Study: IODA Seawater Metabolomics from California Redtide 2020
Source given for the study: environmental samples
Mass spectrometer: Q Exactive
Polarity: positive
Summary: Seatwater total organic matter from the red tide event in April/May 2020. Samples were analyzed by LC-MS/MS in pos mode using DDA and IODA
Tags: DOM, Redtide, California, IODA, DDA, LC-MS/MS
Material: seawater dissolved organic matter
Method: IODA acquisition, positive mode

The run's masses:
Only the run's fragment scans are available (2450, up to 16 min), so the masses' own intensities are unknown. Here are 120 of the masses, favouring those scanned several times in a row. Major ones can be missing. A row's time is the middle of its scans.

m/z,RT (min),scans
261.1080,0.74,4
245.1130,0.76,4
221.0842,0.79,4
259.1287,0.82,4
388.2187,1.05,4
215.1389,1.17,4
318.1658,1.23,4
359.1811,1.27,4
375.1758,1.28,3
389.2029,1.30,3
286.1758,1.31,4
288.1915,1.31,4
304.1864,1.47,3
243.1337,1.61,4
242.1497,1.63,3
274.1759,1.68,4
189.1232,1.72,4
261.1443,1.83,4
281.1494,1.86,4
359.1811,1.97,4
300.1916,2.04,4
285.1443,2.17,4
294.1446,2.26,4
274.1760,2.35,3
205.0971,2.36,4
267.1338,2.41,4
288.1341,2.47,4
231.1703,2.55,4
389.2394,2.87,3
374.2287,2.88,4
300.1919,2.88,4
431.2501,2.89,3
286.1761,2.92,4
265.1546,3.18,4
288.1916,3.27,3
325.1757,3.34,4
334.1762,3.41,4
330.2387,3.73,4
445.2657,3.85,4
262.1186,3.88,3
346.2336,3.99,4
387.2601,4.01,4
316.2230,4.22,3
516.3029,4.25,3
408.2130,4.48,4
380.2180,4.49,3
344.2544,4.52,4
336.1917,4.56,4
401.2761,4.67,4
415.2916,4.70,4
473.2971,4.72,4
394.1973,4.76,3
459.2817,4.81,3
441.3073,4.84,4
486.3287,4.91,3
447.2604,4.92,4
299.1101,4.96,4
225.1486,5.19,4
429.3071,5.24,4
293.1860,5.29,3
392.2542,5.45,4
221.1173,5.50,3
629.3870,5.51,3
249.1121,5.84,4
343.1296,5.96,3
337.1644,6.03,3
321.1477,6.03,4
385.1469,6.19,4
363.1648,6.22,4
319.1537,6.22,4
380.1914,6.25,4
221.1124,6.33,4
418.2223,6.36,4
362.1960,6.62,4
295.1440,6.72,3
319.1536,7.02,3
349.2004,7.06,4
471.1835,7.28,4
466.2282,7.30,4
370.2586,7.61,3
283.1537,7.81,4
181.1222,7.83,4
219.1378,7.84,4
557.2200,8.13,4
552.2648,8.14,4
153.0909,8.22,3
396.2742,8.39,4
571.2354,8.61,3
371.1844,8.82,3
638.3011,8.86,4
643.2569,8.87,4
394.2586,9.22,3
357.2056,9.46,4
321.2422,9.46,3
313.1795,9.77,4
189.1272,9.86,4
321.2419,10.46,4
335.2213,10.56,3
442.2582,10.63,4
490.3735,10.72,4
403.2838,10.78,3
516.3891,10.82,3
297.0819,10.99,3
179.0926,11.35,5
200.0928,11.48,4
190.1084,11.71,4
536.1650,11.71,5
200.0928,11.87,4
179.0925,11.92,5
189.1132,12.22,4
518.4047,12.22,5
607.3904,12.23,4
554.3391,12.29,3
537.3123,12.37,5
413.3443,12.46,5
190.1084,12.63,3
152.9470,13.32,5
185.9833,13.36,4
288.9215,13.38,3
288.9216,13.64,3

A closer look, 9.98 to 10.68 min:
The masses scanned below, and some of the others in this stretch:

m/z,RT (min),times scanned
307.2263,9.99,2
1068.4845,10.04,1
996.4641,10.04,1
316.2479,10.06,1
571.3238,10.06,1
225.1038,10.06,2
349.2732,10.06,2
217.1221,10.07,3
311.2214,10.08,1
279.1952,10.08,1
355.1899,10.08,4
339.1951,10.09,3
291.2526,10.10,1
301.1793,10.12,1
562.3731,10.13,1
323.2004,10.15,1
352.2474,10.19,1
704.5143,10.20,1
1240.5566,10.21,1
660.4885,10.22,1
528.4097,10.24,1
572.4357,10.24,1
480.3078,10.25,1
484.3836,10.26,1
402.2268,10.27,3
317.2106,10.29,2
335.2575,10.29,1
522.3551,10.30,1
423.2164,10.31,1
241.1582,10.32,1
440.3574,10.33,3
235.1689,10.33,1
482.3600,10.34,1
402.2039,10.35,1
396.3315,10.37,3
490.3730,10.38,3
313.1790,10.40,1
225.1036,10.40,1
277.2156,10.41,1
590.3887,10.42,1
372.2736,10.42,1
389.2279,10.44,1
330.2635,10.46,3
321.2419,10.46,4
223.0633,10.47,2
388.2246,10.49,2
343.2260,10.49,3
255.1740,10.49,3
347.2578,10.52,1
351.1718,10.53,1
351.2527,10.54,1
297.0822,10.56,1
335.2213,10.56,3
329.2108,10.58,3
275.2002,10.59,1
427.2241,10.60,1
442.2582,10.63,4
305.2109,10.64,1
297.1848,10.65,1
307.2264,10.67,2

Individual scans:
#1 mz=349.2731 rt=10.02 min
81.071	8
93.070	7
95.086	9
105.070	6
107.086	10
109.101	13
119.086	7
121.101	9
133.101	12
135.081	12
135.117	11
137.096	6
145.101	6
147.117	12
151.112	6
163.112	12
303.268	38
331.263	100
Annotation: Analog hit: FA 18:2;O3 | [M+H-2H2O]+ | delta +56.0626 | +C4H8. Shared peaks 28, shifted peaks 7. That gives C22H37O3+. Suggests C4H8 more (longer chain). The formula is firmer than the structure.
Peak formulas, by exact mass: 331.263: C22H35O2+ loss of H2O | 303.268: C21H35O+ loss of CH2O2 | 163.112: C11H15O+ | 151.112: C10H15O+ | 147.117: C11H15+ | 137.096: C9H13O+ | 135.117: C10H15+ | 135.081: C9H11O+ | 121.101: C9H13+ | 119.086: C9H11+ | 109.101: C8H13+ | 107.086: C8H11+ | 105.070: C8H9+ | 95.086: C7H11+ | 93.070: C7H9+ | 81.071: C6H9+

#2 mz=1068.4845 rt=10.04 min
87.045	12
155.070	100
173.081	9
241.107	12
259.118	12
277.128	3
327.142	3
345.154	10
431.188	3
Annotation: Ion C48H78NO25+, likely [M+NH4]+ of C48H74O25; structure open. Class: Carboxylic acids and derivatives.
Peak formulas, by exact mass: 345.154: C16H25O8+ | 259.118: C12H19O6+ | 241.107: C12H17O5+ | 173.081: C8H13O4+ | 155.070: C8H11O3+ | 87.045: C4H7O2+
Candidates for C48H74O25 [M+NH4]+, with the chance of each: 21% CC(O)CC(=O)OC(C)CC(=O)OC(C)CC(=O)OC(C)CC(=O)OC(C)CC(=O)OC(C)CC(=O)OC(C)CC(=O)OC(C)CC(=O)OC(C)CC(=O)OC(C)CC(=O)OC(C)CC(=O)OC(C)CC(=O)O (in silico) | 79% other

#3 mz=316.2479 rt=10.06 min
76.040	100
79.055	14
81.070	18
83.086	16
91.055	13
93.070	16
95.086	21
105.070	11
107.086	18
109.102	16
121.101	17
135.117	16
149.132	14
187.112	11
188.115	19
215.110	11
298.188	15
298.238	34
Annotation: The ion is C17H34NO4+. Class: Carboxylic acids and derivatives.
Peak formulas, by exact mass: 298.238: C17H32NO3+ loss of H2O | 149.132: C11H17+ | 135.117: C10H15+ | 121.101: C9H13+ | 109.102: C8H13+ | 107.086: C8H11+ | 105.070: C8H9+ | 95.086: C7H11+ | 93.070: C7H9+ | 91.055: C7H7+ | 83.086: C6H11+ | 81.070: C6H9+ | 79.055: C6H7+ | 76.040: C2H6NO2+

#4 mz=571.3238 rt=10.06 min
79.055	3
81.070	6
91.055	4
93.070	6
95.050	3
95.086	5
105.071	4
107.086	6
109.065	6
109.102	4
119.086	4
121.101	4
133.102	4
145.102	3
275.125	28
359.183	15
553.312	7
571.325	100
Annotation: Ion C31H48NaO8+, likely [M+Na]+ of C31H48O8; structure open.
Peak formulas, by exact mass: 571.325: C31H48NaO8+ precursor | 553.312: C31H46NaO7+ loss of H2O | 359.183: C19H28NaO5+ | 275.125: C14H20NaO4+ | 121.101: C9H13+ | 119.086: C9H11+ | 109.102: C8H13+ | 109.065: C7H9O+ | 107.086: C8H11+ | 105.071: C8H9+ | 95.086: C7H11+ | 95.050: C6H7O+ | 93.070: C7H9+ | 91.055: C7H7+ | 81.070: C6H9+ | 79.055: C6H7+

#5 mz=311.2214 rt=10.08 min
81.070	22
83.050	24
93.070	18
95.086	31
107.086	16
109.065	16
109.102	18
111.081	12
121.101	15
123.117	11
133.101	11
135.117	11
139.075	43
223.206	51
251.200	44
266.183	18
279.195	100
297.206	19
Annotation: The ion is C18H31O4+.
Peak formulas, by exact mass: 297.206: C17H29O4+ loss of CH2 | 279.195: C17H27O3+ loss of CH4O | 251.200: C16H27O2+ loss of C2H4O2 | 223.206: C15H27O+ loss of C3H4O3 | 139.075: C8H11O2+ | 135.117: C10H15+ | 123.117: C9H15+ | 121.101: C9H13+ | 111.081: C7H11O+ | 109.102: C8H13+ | 109.065: C7H9O+ | 107.086: C8H11+ | 95.086: C7H11+ | 93.070: C7H9+ | 83.050: C5H7O+ | 81.070: C6H9+

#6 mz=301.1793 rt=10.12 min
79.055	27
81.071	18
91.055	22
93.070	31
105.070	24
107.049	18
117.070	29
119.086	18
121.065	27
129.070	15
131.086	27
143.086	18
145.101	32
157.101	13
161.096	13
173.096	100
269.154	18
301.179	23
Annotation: The ion is C19H25O3+.
Peak formulas, by exact mass: 301.179: C19H25O3+ precursor | 269.154: C18H21O2+ loss of CH4O | 173.096: C12H13O+ | 161.096: C11H13O+ | 157.101: C12H13+ | 143.086: C11H11+ | 129.070: C10H9+ | 121.065: C8H9O+ | 119.086: C9H11+ | 117.070: C9H9+ | 107.049: C7H7O+ | 105.070: C8H9+ | 93.070: C7H9+ | 91.055: C7H7+ | 81.071: C6H9+ | 79.055: C6H7+

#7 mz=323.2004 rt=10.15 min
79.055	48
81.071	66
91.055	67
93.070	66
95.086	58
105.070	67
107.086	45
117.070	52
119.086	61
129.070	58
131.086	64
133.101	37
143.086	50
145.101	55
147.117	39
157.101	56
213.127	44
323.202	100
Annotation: The ion is C22H27O2+.
Peak formulas, by exact mass: 323.202: C22H27O2+ precursor | 213.127: C15H17O+ | 157.101: C12H13+ | 147.117: C11H15+ | 143.086: C11H11+ | 129.070: C10H9+ | 119.086: C9H11+ | 117.070: C9H9+ | 107.086: C8H11+ | 105.070: C8H9+ | 95.086: C7H11+ | 93.070: C7H9+ | 91.055: C7H7+ | 81.071: C6H9+ | 79.055: C6H7+

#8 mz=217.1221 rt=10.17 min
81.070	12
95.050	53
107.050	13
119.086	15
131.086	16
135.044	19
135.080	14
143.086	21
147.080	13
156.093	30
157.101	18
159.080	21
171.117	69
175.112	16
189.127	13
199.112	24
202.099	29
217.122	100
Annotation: The ion is C14H17O2+.
Peak formulas, by exact mass: 217.122: C14H17O2+ precursor | 202.099: C13H14O2+• | 199.112: C14H15O+ loss of H2O | 189.127: C13H17O+ loss of CO | 175.112: C12H15O+ loss of C2H2O | 171.117: C13H15+ loss of CH2O2 | 159.080: C11H11O+ loss of C3H6O | 157.101: C12H13+ loss of C2H4O2 | 156.093: C12H12+• | 147.080: C10H11O+ loss of C4H6O | 143.086: C11H11+ loss of C3H6O2 | 135.080: C9H11O+ loss of C5H6O | 135.044: C8H7O2+ loss of C6H10 | 119.086: C9H11+ loss of C5H6O2 | 107.050: C7H7O+ | 95.050: C6H7O+ | 81.070: C6H9+

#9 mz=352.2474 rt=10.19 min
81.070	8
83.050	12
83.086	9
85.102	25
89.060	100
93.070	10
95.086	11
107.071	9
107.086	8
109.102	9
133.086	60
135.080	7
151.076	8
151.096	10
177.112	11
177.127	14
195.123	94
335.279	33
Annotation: Ion C20H34NO4+, likely [M+NH4]+ of C20H30O4; structure open.
Peak formulas, by exact mass: 177.127: C12H17O+ | 151.096: C6H15O4+ | 151.076: C9H11O2+ | 135.080: C9H11O+ | 109.102: C8H13+ | 107.086: C8H11+ | 107.071: C4H11O3+ | 95.086: C7H11+ | 93.070: C7H9+ | 85.102: C6H13+ | 83.086: C6H11+ | 83.050: C5H7O+ | 81.070: C6H9+

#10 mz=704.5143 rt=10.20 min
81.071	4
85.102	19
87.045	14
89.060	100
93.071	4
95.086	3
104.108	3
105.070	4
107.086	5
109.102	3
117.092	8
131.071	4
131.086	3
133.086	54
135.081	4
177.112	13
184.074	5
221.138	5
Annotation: Ion C34H74NO13+, likely [M+NH4]+ of C34H70O13; structure open. Class: Organooxygen compounds.
Peak formulas, by exact mass: 221.138: C10H21O5+ | 177.112: C8H17O4+ | 131.071: C6H11O3+ | 117.092: C6H13O2+ | 107.086: C8H11+ | 105.070: C8H9+ | 89.060: C4H9O2+ | 87.045: C4H7O2+ | 85.102: C6H13+ | 81.071: C6H9+
Candidates for C34H70O13 [M+NH4]+, with the chance of each: 41% CCCCCCCCCCOCCOCCOCCOCCOCCOCCOCCOCCOCCOCCOCCOCCO | 4% CCCCCCCCCCC(O)COCCOCCOCCOCCOCCOCCOCCOCCOCCOCCOCCO | 55% other

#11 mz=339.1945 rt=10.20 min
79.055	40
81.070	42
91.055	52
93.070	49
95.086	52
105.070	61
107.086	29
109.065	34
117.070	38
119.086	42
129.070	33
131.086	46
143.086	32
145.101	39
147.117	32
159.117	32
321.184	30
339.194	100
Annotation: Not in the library, but it fragments like Gestoden (C#CC1(O)C=CC2C3CC=C4CC(=O)CCC4C3CCC21CC) offset by +27.9949 = +CO. 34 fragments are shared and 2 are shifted. Formula C22H26O3, [M+H]+. The formula is firmer than the structure.
Peak formulas, by exact mass: 339.194: C22H27O3+ precursor | 159.117: C12H15+ | 143.086: C11H11+ | 129.070: C10H9+ | 119.086: C9H11+ | 117.070: C9H9+ | 109.065: C7H9O+ | 107.086: C8H11+ | 105.070: C8H9+ | 95.086: C7H11+ | 93.070: C7H9+ | 91.055: C7H7+ | 81.070: C6H9+ | 79.055: C6H7+

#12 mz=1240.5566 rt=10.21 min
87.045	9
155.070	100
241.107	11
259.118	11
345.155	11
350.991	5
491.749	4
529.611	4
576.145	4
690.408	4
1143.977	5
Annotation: Ion C56H90NO29+, likely [M+NH4]+ of C56H86O29; structure open. Class: Carboxylic acids and derivatives.
Peak formulas, by exact mass: 345.155: C16H25O8+ | 259.118: C12H19O6+ | 241.107: C12H17O5+ | 155.070: C8H11O3+ | 87.045: C4H7O2+
Candidates for C56H86O29 [M+NH4]+, with the chance of each: 21% CC(O)CC(=O)OC(C)CC(=O)OC(C)CC(=O)OC(C)CC(=O)OC(C)CC(=O)OC(C)CC(=O)OC(C)CC(=O)OC(C)CC(=O)OC(C)CC(=O)OC(C)CC(=O)OC(C)CC(=O)OC(C)CC(=O)OC(C)CC(=O)OC(C)CC(=O)O (in silico) | 79% other

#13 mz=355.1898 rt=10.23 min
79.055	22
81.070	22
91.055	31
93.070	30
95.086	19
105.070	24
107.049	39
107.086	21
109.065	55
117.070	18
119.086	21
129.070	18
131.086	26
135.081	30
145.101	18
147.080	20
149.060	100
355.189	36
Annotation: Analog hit: Gestodene | C#CC1(O)C=CC2C3CCC4=CC(=O)CCC4C3CCC21CC | [M+H]+ | delta +43.9898 | +CO2. (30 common, 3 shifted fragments) Likely C22H26O4, observed as [M+H]+. The formula is firmer than the structure.
Peak formulas, by exact mass: 355.189: C22H27O4+ precursor | 149.060: C9H9O2+ | 147.080: C10H11O+ | 135.081: C9H11O+ | 129.070: C10H9+ | 119.086: C9H11+ | 117.070: C9H9+ | 109.065: C7H9O+ | 107.086: C8H11+ | 107.049: C7H7O+ | 105.070: C8H9+ | 95.086: C7H11+ | 93.070: C7H9+ | 91.055: C7H7+ | 81.070: C6H9+ | 79.055: C6H7+

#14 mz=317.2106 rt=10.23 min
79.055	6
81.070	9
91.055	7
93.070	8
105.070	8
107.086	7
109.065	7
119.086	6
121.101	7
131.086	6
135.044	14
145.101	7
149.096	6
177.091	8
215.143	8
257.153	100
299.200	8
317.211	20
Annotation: The ion is C20H29O3+.
Peak formulas, by exact mass: 317.211: C20H29O3+ precursor | 299.200: C20H27O2+ loss of H2O | 257.153: C17H21O2+ loss of C3H8O | 215.143: C15H19O+ | 177.091: C11H13O2+ | 149.096: C10H13O+ | 135.044: C8H7O2+ | 121.101: C9H13+ | 119.086: C9H11+ | 109.065: C7H9O+ | 107.086: C8H11+ | 105.070: C8H9+ | 93.070: C7H9+ | 91.055: C7H7+ | 81.070: C6H9+ | 79.055: C6H7+

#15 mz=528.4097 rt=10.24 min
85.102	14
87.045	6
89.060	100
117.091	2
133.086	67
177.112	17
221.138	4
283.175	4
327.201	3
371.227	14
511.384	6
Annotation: [M+NH4]+ of C26H54O9; a weak lead is CCCCCCCCCCOCCOCCOCCOCCOCCOCCOCCOCCO or something close to it. Class: Organooxygen compounds.
Peak formulas, by exact mass: 511.384: C26H55O9+ loss of NH3 | 371.227: C16H35O9+ | 283.175: C12H27O7+ | 177.112: C8H17O4+ | 89.060: C4H9O2+ | 87.045: C4H7O2+ | 85.102: C6H13+

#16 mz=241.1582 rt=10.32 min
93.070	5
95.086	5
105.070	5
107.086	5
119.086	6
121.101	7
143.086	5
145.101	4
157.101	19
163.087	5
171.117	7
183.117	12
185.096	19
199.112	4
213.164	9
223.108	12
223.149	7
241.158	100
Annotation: The ion is C17H21O+.
Peak formulas, by exact mass: 241.158: C17H21O+ precursor | 223.149: C17H19+ loss of H2O | 213.164: C16H21+ loss of CO | 199.112: C14H15O+ loss of C3H6 | 185.096: C13H13O+ loss of C4H8 | 183.117: C14H15+ loss of C3H6O | 171.117: C13H15+ loss of C4H6O | 157.101: C12H13+ loss of C5H8O | 143.086: C11H11+ loss of C6H10O | 121.101: C9H13+ | 119.086: C9H11+ | 107.086: C8H11+ | 105.070: C8H9+ | 95.086: C7H11+ | 93.070: C7H9+

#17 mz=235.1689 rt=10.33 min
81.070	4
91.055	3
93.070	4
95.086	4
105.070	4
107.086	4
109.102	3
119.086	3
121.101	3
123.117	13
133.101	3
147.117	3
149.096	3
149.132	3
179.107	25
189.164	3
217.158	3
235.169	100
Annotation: The ion is C15H23O2+.
Peak formulas, by exact mass: 235.169: C15H23O2+ precursor | 217.158: C15H21O+ loss of H2O | 189.164: C14H21+ loss of CH2O2 | 179.107: C11H15O2+ loss of C4H8 | 149.132: C11H17+ loss of C4H6O2 | 149.096: C10H13O+ loss of C5H10O | 147.117: C11H15+ loss of C4H8O2 | 123.117: C9H15+ | 121.101: C9H13+ | 119.086: C9H11+ | 109.102: C8H13+ | 107.086: C8H11+ | 105.070: C8H9+ | 95.086: C7H11+ | 93.070: C7H9+ | 91.055: C7H7+ | 81.070: C6H9+

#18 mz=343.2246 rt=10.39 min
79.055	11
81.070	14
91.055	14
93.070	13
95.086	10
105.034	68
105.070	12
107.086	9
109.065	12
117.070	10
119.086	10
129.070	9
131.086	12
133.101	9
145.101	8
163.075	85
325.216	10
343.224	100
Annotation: Formula C20H32O3 ([M+Na]+), rings plus double bonds: 5. No structure assigned.
Peak formulas, by exact mass: 343.224: C20H32NaO3+ precursor | 163.075: C10H11O2+ | 129.070: C10H9+ | 119.086: C9H11+ | 117.070: C9H9+ | 109.065: C7H9O+ | 107.086: C8H11+ | 105.070: C8H9+ | 105.034: C7H5O+ | 95.086: C7H11+ | 93.070: C7H9+ | 91.055: C7H7+ | 81.070: C6H9+ | 79.055: C6H7+

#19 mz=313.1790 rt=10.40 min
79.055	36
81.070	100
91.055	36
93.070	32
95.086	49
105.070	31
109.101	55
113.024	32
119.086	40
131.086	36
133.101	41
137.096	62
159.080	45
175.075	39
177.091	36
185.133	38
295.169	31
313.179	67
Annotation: The ion is C20H25O3+.
Peak formulas, by exact mass: 313.179: C20H25O3+ precursor | 295.169: C20H23O2+ loss of H2O | 185.133: C14H17+ | 177.091: C11H13O2+ | 175.075: C11H11O2+ | 159.080: C11H11O+ | 137.096: C9H13O+ | 119.086: C9H11+ | 113.024: C5H5O3+ | 109.101: C8H13+ | 105.070: C8H9+ | 95.086: C7H11+ | 93.070: C7H9+ | 91.055: C7H7+ | 81.070: C6H9+ | 79.055: C6H7+

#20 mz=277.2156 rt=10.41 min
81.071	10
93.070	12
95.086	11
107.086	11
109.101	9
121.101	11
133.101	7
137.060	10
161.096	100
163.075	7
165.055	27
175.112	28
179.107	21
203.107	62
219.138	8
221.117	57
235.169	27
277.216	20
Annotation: The ion is C18H29O2+.
Peak formulas, by exact mass: 277.216: C18H29O2+ precursor | 235.169: C15H23O2+ loss of C3H6 | 219.138: C14H19O2+ loss of C4H10 | 179.107: C11H15O2+ loss of C7H14 | 175.112: C12H15O+ | 163.075: C10H11O2+ | 161.096: C11H13O+ | 137.060: C8H9O2+ | 121.101: C9H13+ | 109.101: C8H13+ | 107.086: C8H11+ | 95.086: C7H11+ | 93.070: C7H9+ | 81.071: C6H9+

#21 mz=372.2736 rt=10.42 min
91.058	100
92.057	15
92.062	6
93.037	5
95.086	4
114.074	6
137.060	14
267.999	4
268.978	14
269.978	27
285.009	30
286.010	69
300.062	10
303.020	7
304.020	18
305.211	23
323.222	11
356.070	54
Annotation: The ion is C20H38NO5+. A better scan would help confirm this. Some main peaks are unassigned, so the spectrum may be mixed.

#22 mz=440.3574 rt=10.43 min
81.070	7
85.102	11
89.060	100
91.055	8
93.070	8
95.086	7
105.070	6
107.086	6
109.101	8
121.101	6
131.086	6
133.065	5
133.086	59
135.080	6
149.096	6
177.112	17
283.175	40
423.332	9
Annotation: Ion C22H50NO7+, likely [M+NH4]+ of C22H46O7; structure open. Class: Organooxygen compounds.
Peak formulas, by exact mass: 423.332: C22H47O7+ loss of NH3 | 283.175: C12H27O7+ | 177.112: C8H17O4+ | 149.096: C10H13O+ | 135.080: C9H11O+ | 133.065: C9H9O+ | 121.101: C9H13+ | 109.101: C8H13+ | 107.086: C8H11+ | 105.070: C8H9+ | 95.086: C7H11+ | 93.070: C7H9+ | 91.055: C7H7+ | 89.060: C4H9O2+ | 85.102: C6H13+ | 81.070: C6H9+
Candidates for C22H46O7 [M+NH4]+, with the chance of each: 44% CCCCCCCCCCOCCOCCOCCOCCOCCOCCO | 5% CC(C)CCCCCCCOCCOCCOCCOCCOCCOCCO | 51% other

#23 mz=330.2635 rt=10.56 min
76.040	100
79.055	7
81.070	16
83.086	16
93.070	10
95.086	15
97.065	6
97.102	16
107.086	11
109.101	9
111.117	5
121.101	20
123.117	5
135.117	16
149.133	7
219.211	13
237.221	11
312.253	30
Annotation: Formula C18H35NO4, ion [M+H]+. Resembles 3-hydroxyhexadecanoyl glycine (CCCCCCCCCCCCCC(O)CC(=O)NCC(=O)O) but not peak for peak; possibly an isomer. Branching and double-bond position are not determined by this spectrum. (Organic acids and derivatives / Carboxylic acids and derivatives).
Peak formulas, by exact mass: 312.253: C18H34NO3+ loss of H2O | 237.221: C16H29O+ loss of C2H7NO3 | 219.211: C16H27+ | 149.133: C11H17+ | 135.117: C10H15+ | 123.117: C9H15+ | 121.101: C9H13+ | 111.117: C8H15+ | 109.101: C8H13+ | 107.086: C8H11+ | 97.102: C7H13+ | 97.065: C6H9O+ | 95.086: C7H11+ | 93.070: C7H9+ | 83.086: C6H11+ | 81.070: C6H9+ | 79.055: C6H7+ | 76.040: C2H6NO2+

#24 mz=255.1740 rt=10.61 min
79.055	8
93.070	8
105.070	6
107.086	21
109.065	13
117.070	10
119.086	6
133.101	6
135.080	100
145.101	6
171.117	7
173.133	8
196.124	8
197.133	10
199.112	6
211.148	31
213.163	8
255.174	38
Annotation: The ion is C18H23O+.
Peak formulas, by exact mass: 255.174: C18H23O+ precursor | 213.163: C16H21+ loss of C2H2O | 211.148: C16H19+ loss of C2H4O | 199.112: C14H15O+ loss of C4H8 | 197.133: C15H17+ loss of C3H6O | 173.133: C13H17+ loss of C5H6O | 171.117: C13H15+ loss of C5H8O | 135.080: C9H11O+ | 119.086: C9H11+ | 117.070: C9H9+ | 109.065: C7H9O+ | 107.086: C8H11+ | 105.070: C8H9+ | 93.070: C7H9+ | 79.055: C6H7+

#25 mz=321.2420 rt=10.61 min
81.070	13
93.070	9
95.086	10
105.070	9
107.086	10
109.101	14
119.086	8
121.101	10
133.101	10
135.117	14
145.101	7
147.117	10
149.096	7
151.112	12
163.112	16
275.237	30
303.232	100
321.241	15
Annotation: Ion C20H33O3+, likely [M+H]+ of C20H32O3; structure open.
Peak formulas, by exact mass: 321.241: C20H33O3+ precursor | 303.232: C20H31O2+ loss of H2O | 275.237: C19H31O+ loss of CH2O2 | 163.112: C11H15O+ | 151.112: C10H15O+ | 149.096: C10H13O+ | 147.117: C11H15+ | 135.117: C10H15+ | 121.101: C9H13+ | 119.086: C9H11+ | 109.101: C8H13+ | 107.086: C8H11+ | 105.070: C8H9+ | 95.086: C7H11+ | 93.070: C7H9+ | 81.070: C6H9+
Candidates for C20H32O3 [M+H]+, with the chance of each: 35% 12,15-Epoxy-13,14-dimethyloctadeca-12,14,16-trienoic acid, CC=Cc1oc(CCCCCCCCCCC(=O)O)c(C)c1C | 6% 6-Oxocativic acid, CC1=CC(=O)C2C(C)(C)CCCC2(C)C1CCC(C)CC(=O)O | 59% other

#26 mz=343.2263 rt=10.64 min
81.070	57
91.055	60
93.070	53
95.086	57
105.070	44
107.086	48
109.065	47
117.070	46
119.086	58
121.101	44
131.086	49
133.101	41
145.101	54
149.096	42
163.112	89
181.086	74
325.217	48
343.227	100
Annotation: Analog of 7-ethenyl-1,4a,7-trimethyl-6-oxo-2,3,4,8,8a,9,10,10a-octahydrophenanthrene-1-carboxylic acid (C=CC1(C)CC2CCC3C(C)(C(=O)O)CCCC3(C)C2=CC1=O); mass difference +26.0157, +C2H2. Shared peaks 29, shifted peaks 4. Ion C22H31O3+, neutral C22H30O3. The scaffold is a hypothesis.
Peak formulas, by exact mass: 343.227: C22H31O3+ precursor | 163.112: C11H15O+ | 149.096: C10H13O+ | 121.101: C9H13+ | 119.086: C9H11+ | 117.070: C9H9+ | 109.065: C7H9O+ | 107.086: C8H11+ | 105.070: C8H9+ | 95.086: C7H11+ | 93.070: C7H9+ | 91.055: C7H7+ | 81.070: C6H9+

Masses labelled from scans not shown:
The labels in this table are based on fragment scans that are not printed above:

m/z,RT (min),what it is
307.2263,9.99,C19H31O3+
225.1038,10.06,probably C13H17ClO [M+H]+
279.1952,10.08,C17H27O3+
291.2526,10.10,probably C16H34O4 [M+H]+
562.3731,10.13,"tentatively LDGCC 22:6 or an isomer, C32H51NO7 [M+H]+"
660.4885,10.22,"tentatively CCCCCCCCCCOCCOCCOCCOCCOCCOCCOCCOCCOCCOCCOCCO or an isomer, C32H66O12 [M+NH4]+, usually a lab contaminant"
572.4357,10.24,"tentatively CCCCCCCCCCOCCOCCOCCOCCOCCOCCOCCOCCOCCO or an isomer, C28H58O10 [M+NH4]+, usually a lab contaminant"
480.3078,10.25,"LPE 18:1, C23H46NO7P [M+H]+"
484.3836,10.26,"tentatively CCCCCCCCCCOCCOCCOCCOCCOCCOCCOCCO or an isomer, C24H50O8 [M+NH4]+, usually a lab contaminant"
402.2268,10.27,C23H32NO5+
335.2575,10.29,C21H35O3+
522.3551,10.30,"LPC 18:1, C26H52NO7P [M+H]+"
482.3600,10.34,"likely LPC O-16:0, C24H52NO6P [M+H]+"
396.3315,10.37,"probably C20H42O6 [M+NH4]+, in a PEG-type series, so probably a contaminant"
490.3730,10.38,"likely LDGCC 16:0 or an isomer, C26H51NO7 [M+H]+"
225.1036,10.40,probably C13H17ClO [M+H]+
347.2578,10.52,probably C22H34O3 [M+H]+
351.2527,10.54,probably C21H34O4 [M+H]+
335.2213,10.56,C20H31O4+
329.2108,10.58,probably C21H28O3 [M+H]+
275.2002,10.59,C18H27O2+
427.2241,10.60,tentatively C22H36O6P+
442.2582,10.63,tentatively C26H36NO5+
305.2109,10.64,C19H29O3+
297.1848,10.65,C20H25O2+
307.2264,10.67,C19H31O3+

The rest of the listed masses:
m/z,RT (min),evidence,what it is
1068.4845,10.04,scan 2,probably C48H74O25 [M+NH4]+
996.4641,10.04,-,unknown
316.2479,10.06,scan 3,C17H34NO4+
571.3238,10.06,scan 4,probably C31H48O8 [M+Na]+
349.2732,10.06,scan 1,C22H37O3+
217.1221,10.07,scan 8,C14H17O2+
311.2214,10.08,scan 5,C18H31O4+
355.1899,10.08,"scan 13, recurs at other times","probably C22H26O4 [M+H]+ (perhaps background, or a peak's tail)"
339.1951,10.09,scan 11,probably C22H26O3 [M+H]+
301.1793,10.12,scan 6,C19H25O3+
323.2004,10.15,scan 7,C22H27O2+
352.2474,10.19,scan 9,probably C20H30O4 [M+NH4]+
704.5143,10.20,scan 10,"probably C34H70O13 [M+NH4]+, in a PEG-type series, so probably a contaminant"
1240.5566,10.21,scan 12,probably C56H86O29 [M+NH4]+
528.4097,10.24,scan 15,"tentatively CCCCCCCCCCOCCOCCOCCOCCOCCOCCOCCOCCO or an isomer, C26H54O9 [M+NH4]+, usually a lab contaminant"
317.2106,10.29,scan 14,C20H29O3+
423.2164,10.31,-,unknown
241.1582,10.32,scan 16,C17H21O+
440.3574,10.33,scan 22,"probably C22H46O7 [M+NH4]+, in a PEG-type series, so probably a contaminant"
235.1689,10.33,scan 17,C15H23O2+
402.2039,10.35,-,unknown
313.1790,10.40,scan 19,C20H25O3+
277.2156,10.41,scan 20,C18H29O2+
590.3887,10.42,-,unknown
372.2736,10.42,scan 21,probably C20H38NO5+ (the spectrum may be mixed)
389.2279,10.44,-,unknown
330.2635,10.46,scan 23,"tentatively 3-hydroxyhexadecanoyl glycine or an isomer, C18H35NO4 [M+H]+"
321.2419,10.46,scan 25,probably C20H32O3 [M+H]+
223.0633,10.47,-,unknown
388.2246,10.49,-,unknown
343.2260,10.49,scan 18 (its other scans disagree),probably C20H32O3 [M+Na]+
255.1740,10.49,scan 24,C18H23O+
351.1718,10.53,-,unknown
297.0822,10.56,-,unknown